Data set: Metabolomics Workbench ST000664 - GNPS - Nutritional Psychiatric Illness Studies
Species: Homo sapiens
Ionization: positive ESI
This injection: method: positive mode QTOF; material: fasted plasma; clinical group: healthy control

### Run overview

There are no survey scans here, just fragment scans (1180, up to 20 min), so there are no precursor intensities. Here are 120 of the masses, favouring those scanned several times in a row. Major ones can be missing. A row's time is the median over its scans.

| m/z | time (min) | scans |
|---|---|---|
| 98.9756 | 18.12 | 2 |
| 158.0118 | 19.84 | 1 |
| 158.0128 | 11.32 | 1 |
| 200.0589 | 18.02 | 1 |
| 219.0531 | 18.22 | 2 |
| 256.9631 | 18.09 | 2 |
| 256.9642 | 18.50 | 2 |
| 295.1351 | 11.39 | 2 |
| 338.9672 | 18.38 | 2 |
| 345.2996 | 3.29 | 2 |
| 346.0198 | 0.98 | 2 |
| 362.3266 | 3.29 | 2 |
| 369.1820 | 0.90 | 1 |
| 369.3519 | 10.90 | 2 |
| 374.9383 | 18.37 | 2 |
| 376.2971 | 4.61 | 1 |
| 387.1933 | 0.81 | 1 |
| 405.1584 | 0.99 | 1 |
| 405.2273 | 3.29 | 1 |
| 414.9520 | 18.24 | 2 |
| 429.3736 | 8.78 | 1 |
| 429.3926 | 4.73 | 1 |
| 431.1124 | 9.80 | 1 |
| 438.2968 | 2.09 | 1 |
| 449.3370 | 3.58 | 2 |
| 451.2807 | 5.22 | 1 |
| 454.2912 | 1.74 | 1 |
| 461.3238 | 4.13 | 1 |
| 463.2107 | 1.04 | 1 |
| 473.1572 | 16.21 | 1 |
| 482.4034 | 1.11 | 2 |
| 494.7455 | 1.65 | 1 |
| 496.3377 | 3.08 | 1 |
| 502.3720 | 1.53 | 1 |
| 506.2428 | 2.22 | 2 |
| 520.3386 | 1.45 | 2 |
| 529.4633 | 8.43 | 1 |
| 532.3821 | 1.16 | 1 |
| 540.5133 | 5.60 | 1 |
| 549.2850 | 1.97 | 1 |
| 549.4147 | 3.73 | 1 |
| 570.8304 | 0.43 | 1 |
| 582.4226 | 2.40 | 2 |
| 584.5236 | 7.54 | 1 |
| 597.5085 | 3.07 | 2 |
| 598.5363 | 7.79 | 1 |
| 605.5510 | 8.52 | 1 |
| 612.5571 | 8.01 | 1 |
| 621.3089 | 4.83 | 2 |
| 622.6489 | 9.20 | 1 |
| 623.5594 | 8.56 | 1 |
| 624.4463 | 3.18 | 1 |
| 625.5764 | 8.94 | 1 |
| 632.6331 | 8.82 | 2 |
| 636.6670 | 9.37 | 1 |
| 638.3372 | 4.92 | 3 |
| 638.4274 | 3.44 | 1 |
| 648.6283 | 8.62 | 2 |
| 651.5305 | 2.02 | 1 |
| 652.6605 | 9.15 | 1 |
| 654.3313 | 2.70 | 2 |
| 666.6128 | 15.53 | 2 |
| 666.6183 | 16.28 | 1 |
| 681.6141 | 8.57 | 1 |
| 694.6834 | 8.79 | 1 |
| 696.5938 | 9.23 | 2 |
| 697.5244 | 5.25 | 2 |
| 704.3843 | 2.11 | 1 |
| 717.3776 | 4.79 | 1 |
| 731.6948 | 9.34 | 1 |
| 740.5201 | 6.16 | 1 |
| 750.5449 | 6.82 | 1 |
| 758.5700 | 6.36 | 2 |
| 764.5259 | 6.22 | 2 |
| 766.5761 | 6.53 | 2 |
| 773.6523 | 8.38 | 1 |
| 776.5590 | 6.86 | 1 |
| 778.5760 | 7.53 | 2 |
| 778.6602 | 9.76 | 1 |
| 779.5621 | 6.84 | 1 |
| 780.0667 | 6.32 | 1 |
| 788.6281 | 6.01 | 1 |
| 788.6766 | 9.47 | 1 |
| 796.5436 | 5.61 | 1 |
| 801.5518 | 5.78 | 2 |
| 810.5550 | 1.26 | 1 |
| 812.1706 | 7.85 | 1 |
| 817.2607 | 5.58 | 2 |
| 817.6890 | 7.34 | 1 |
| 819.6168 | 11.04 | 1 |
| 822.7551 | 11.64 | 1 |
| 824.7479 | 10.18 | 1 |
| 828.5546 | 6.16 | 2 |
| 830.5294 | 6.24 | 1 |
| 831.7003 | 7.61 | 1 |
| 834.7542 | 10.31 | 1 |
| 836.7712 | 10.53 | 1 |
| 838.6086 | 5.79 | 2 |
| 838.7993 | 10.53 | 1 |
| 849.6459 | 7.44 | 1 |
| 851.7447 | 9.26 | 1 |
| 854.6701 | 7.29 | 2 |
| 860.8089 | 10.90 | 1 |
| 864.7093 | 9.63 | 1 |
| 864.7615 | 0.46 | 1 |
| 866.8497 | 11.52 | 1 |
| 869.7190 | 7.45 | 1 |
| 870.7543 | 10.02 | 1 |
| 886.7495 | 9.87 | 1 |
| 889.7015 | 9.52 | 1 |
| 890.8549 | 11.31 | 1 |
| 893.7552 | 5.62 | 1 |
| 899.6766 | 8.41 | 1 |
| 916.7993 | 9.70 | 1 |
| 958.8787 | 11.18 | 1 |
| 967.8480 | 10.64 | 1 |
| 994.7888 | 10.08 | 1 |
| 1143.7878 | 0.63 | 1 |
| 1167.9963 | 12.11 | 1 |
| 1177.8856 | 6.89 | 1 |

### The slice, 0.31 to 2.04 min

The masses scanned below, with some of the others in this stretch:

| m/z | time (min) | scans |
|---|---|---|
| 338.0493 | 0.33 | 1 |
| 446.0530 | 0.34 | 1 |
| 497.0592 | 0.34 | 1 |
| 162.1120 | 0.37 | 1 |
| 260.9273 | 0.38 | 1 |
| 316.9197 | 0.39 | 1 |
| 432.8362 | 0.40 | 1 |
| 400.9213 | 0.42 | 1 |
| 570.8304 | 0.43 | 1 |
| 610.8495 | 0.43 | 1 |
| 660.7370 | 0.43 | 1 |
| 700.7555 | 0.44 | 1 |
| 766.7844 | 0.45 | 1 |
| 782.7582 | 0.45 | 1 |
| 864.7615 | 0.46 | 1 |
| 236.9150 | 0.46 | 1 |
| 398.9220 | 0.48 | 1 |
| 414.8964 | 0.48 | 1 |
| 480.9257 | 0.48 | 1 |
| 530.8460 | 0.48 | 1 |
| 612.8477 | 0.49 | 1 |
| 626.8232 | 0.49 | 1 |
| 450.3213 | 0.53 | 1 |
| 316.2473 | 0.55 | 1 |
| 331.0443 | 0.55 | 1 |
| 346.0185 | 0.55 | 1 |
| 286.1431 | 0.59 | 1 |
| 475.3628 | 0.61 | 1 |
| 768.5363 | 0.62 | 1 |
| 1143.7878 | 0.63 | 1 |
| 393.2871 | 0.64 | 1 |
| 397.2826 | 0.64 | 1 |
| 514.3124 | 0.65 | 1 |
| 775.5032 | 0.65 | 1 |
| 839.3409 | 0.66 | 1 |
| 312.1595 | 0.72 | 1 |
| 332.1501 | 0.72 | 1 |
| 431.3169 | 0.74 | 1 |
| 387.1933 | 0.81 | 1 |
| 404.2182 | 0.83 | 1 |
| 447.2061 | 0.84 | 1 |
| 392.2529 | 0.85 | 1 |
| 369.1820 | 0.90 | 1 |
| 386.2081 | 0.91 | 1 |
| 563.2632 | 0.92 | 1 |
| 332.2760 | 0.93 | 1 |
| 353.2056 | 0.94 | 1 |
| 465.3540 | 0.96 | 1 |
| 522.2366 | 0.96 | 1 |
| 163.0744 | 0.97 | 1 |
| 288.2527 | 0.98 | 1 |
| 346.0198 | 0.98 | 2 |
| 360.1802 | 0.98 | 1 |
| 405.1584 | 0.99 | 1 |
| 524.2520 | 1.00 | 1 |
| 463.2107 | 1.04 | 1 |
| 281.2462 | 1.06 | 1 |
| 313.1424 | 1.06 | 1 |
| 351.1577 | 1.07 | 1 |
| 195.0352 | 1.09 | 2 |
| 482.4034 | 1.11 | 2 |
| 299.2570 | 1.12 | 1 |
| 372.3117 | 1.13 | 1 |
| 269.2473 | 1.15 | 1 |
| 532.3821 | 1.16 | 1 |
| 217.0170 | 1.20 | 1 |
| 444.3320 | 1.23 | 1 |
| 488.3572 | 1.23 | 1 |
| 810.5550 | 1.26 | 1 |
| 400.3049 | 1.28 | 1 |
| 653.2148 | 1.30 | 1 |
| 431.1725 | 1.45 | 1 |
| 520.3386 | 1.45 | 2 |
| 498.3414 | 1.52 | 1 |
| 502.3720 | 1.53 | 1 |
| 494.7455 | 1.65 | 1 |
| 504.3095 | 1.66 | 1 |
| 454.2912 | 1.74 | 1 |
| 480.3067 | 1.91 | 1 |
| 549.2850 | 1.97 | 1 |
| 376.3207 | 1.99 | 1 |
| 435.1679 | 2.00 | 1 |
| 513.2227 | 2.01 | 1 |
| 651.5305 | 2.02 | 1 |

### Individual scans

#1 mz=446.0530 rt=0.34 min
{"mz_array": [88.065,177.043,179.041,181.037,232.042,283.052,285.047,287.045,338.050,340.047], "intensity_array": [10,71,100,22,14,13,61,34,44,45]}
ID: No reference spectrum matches. Tentative formulas, best first: C12H20N3O11S2+ 0.09.

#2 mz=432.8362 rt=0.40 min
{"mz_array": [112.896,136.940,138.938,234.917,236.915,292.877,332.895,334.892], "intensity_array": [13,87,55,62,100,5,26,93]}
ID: Reads as inorganic or metal-containing ion.

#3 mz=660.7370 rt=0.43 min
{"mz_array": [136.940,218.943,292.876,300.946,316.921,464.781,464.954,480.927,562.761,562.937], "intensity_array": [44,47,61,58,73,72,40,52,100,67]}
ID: Reads as inorganic or metal-containing ion.

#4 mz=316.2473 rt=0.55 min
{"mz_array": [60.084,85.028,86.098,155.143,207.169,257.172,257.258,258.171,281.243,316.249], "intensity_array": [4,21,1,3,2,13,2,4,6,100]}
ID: The ion is C17H34NO4+. Class: Fatty Acyls. This scan alone may not settle the call.

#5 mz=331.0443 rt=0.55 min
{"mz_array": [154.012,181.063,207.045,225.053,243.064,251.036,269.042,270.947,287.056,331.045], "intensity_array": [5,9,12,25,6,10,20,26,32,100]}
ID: Ion formula probably C16H11O8+. This scan alone may not settle the call.

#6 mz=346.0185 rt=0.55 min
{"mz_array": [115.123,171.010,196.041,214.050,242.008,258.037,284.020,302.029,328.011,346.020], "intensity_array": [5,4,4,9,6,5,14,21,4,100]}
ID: Reads as metal adduct ion.

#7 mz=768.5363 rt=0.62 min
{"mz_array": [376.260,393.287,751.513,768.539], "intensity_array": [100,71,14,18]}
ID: Ion formula probably C42H70N7O6+. This ion alone may not settle the call.

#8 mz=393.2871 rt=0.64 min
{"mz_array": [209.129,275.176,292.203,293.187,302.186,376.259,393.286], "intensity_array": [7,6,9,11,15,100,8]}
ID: The ion is C21H37N4O3+. Class: Benzene and substituted derivatives.

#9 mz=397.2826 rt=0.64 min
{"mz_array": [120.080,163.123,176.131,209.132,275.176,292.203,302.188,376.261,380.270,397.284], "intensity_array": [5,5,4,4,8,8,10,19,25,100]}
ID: Ion formula probably C25H37N2O2+. This scan alone may not settle the call.

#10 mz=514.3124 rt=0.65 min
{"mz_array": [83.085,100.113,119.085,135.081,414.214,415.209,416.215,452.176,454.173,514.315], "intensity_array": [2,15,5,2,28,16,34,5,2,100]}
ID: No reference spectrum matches. No confident formula. Small ions: 135.081 C9H11O+, 100.113 C6H14N+, 83.085 C6H11+.

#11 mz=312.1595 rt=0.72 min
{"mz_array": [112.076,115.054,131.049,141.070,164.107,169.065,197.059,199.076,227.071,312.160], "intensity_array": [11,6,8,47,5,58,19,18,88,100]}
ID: Likely Piperettine, O=C(C=CC=CC=Cc1ccc2c(c1)OCO2)N1CCCCC1 (C19H21NO3, [M+H]+). Class: Benzodioxoles.
Candidates for C19H21NO3 [M+H]+, with the chance of each: Piperettine, O=C(C=CC=CC=Cc1ccc2c(c1)OCO2)N1CCCCC1 (71%) | something else (29%)

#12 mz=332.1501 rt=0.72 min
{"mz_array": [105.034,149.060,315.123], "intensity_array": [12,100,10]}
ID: Likely Diethylene glycol dibenzoate, O=C(OCCOCCOC(=O)c1ccccc1)c1ccccc1 (C18H18O5, [M+NH4]+). Class: Benzene and substituted derivatives.
Candidates for C18H18O5 [M+NH4]+, with the chance of each: Diethylene glycol dibenzoate, O=C(OCCOCCOC(=O)c1ccccc1)c1ccccc1 (87%) | something else (13%)

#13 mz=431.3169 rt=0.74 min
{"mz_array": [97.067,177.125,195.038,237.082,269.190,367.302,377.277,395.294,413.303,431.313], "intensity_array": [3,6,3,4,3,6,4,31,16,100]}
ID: The ion is C27H43O4+. This scan alone may not settle the call.

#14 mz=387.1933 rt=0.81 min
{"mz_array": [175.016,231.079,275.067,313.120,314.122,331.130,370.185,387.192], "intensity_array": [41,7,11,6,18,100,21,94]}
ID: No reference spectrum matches. Tentative formulas, best first: C19H32O6P+ 0.43. Losses from the precursor: C4H8 to 331.130.

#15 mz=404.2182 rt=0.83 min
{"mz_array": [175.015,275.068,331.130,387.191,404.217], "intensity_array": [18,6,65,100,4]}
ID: Reads as metal adduct ion.

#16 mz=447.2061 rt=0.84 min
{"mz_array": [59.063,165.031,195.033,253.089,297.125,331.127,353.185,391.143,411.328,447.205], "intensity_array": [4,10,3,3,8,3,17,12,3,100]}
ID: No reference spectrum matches. No confident formula. Losses from the precursor: C4H8 to 391.143.

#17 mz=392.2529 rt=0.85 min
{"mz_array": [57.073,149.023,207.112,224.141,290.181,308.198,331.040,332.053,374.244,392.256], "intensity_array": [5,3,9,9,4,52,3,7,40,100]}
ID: Likely formula C21H33N3O4 ([M+H]+, ion C21H34N3O4+). Class: Benzene and substituted derivatives.
Candidates for C21H33N3O4 [M+H]+, with the chance of each: CC(C)(C)C(=O)Nc1cc(NC(=O)C(C)(C)C)c(O)c(NC(=O)C(C)(C)C)c1 (in silico) (12%) | something else (88%)

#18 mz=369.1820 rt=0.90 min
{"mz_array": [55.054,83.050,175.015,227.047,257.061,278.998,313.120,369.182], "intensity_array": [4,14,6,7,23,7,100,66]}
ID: Ion formula probably C21H25N2O4+.

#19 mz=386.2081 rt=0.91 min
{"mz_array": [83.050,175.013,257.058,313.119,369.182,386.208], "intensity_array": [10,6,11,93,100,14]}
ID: Ion formula probably C19H33NO5P+.

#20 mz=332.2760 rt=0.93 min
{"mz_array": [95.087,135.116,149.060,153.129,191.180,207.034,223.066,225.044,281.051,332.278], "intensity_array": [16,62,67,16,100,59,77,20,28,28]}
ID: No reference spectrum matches. No confident formula. Small ions: 95.087 C7H11+.

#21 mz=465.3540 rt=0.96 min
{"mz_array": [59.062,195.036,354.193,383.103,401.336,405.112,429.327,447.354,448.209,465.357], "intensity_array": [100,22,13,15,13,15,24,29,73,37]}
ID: Ion formula probably C28H49O5+. This scan alone may not settle the call.

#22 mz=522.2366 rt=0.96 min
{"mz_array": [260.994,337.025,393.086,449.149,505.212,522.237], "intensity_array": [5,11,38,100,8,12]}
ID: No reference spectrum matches. Tentative formulas, best first: C23H40NO10S+ 0.49.

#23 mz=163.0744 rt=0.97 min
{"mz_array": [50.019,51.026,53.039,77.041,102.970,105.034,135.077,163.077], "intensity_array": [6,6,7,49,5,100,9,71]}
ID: Ion formula probably C10H11O2+. This scan alone may not settle the call.
Candidates, with the chance of each: Benzoylacetone, CC(=O)CC(=O)c1ccccc1 as [M+H]+ (18%) | Allyl benzoate, C=CCOC(=O)c1ccccc1 as [M+H]+ (8%) | 3-hydroxypropyl benzoate, O=C(OCCCO)c1ccccc1 as [M+H-H2O]+ (4%) | something else (70%)

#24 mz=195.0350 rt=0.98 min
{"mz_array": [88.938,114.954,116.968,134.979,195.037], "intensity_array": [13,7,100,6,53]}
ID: Reads as inorganic or metal-containing ion.

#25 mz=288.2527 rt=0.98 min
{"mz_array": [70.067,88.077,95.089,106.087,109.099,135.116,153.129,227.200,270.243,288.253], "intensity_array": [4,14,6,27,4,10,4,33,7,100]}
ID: C16H33NO3, [M+H]+: Lauryl diethanolamide or an isomer (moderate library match). CCCCCCCCCCCC(=O)N(CCO)CCO Branching and double-bond position are not determined by this spectrum. Belongs to Fatty Acyls.

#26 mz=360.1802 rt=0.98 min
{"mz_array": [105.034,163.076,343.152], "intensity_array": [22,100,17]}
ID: [M+NH4]+ of C20H22O5; a weak lead is Di(propylene glycol) dibenzoate, CC(COCC(C)OC(=O)c1ccccc1)OC(=O)c1ccccc1 or something close to it.
Candidates for C20H22O5 [M+NH4]+, with the chance of each: Di(propylene glycol) dibenzoate, CC(COCC(C)OC(=O)c1ccccc1)OC(=O)c1ccccc1 (40%) | 3-(3-benzoyloxypropoxy)propyl benzoate, O=C(OCCCOCCCOC(=O)c1ccccc1)c1ccccc1 (8%) | 2-(2-benzoyloxypropoxy)propyl benzoate, CC(COC(=O)c1ccccc1)OCC(C)OC(=O)c1ccccc1 (4%) | 2-(1-benzoyloxypropan-2-yloxy)propyl benzoate, CC(COC(=O)c1ccccc1)OC(C)COC(=O)c1ccccc1 (3%) | something else (45%)

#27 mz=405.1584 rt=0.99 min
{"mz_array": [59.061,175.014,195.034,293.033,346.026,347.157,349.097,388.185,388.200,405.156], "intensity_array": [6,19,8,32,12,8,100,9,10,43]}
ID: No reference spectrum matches. Tentative formulas, best first: C19H25N4O4S+ 0.21. Losses from the precursor: C4H8 to 349.097. Small ions: 59.061 C2H7N2+.

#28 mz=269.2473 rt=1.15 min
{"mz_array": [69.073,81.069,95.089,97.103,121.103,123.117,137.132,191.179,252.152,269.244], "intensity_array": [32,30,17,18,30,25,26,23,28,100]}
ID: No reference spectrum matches. No confident formula. Small ions: 137.132 C10H17+, 123.117 C9H15+.

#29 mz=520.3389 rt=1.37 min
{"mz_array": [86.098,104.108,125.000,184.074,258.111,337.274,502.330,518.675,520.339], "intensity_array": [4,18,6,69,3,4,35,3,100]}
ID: lysophosphatidylcholine; LPC 18:2; C26H50NO7P; [M+H]+. Double-bond position and branching are not determined.

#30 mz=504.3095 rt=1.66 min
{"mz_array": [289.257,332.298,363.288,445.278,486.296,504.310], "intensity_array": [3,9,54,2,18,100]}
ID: lysophosphatidylethanolamine; LPE 20:3; C25H46NO7P; [M+H]+.

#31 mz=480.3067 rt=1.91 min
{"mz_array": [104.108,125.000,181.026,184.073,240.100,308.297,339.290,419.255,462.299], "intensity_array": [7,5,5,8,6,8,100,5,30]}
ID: The ion is C23H47NO7P+. Class: Glycerophospholipids.

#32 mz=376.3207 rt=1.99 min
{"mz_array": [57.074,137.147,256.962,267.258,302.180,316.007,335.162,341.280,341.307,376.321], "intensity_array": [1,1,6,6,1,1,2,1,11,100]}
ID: Ion formula probably C24H42NO2+.

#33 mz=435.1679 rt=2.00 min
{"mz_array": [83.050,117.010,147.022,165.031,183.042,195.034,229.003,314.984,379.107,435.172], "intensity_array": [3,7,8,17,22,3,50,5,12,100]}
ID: Likely formula C19H32O7P2 ([M+H]+, ion C19H33O7P2+). Class: Benzene and substituted derivatives.
Candidates for C19H32O7P2 [M+H]+, with the chance of each: CC(C)(C)c1ccc(OP2OCC(CO)(COP(O)O)CO2)c(C(C)(C)C)c1 (in silico) (20%) | something else (80%)

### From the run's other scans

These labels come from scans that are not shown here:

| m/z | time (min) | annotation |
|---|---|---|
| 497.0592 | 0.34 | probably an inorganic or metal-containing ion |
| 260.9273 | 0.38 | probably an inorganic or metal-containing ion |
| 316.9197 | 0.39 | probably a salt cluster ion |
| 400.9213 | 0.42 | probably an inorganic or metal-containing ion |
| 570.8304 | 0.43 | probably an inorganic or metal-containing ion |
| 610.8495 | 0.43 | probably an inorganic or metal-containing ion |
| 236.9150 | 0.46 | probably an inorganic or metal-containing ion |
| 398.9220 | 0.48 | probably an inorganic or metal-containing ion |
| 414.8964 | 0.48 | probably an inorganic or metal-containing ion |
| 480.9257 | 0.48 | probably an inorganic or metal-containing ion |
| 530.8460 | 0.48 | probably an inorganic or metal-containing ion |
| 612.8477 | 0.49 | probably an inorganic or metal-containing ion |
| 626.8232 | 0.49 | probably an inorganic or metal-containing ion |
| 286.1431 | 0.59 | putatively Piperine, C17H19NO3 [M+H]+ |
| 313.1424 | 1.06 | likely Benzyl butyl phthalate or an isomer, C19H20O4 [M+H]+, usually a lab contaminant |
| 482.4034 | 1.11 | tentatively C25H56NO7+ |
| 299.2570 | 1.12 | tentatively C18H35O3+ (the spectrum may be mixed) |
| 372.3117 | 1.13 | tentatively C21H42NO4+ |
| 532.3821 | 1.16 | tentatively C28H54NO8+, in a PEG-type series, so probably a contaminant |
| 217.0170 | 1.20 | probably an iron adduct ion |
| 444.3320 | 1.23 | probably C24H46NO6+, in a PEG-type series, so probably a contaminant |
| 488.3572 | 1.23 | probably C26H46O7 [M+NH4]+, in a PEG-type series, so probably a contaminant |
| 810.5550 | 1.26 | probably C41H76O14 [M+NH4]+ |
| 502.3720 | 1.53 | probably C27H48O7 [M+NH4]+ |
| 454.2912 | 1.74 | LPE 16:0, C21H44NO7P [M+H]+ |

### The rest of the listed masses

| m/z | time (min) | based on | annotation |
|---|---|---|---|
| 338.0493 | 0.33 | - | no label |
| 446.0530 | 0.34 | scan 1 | no label |
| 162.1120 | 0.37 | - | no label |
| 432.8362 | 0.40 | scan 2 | probably an inorganic or metal-containing ion |
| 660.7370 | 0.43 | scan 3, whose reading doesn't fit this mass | no label |
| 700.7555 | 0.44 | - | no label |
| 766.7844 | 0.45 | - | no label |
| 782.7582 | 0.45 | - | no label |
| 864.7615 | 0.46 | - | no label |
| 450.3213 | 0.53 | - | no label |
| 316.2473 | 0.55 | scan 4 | probably C17H34NO4+ |
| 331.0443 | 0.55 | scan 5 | tentatively C16H11O8+ |
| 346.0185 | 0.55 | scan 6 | probably a metal adduct ion |
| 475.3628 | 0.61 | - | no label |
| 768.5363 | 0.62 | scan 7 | tentatively C42H70N7O6+ |
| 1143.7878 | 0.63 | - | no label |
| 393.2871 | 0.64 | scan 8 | C21H37N4O3+ |
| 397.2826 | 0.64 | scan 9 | tentatively C25H37N2O2+ |
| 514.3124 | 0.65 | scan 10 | no label |
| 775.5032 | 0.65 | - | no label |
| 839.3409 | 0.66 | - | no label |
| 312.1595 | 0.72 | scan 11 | likely Piperettine, C19H21NO3 [M+H]+ |
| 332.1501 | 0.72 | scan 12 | likely Diethylene glycol dibenzoate, C18H18O5 [M+NH4]+, usually a lab contaminant |
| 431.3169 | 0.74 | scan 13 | probably C27H43O4+ |
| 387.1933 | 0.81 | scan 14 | no label |
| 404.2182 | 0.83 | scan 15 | probably a metal adduct ion |
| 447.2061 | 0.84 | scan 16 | no label |
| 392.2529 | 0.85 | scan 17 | probably C21H33N3O4 [M+H]+ |
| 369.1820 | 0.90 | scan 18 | tentatively C21H25N2O4+ |
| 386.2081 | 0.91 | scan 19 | tentatively C19H33NO5P+ |
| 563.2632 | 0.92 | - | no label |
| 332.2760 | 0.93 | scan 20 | no label |
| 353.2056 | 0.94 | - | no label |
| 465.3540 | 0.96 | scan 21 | tentatively C28H49O5+ |
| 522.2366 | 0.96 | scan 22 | no label |
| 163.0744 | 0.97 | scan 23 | tentatively C10H11O2+ |
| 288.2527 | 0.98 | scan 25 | tentatively Lauryl diethanolamide or an isomer, C16H33NO3 [M+H]+, usually a lab contaminant |
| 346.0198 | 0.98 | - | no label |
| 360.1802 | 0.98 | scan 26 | tentatively Di(propylene glycol) dibenzoate or an isomer, C20H22O5 [M+NH4]+, usually a lab contaminant |
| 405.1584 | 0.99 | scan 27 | no label |
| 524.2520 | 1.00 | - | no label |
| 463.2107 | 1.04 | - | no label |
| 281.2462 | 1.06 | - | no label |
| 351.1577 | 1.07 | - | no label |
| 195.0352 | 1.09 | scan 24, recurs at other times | probably an inorganic or metal-containing ion (perhaps background, or a peak's tail) |
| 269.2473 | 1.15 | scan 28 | no label |
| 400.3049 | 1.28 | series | probably an ethoxylated polymer, one of a series 44.026 Da apart in neutral mass |
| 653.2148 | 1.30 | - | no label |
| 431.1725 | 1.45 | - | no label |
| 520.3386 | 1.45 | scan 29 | LPC 18:2, C26H50NO7P [M+H]+ |
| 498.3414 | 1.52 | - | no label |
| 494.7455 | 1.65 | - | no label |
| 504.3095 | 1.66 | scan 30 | LPE 20:3, C25H46NO7P [M+H]+ |
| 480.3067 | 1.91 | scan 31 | C23H47NO7P+ |
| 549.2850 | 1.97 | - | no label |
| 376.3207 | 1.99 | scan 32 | tentatively C24H42NO2+ |
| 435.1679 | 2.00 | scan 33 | probably C19H32O7P2 [M+H]+ |
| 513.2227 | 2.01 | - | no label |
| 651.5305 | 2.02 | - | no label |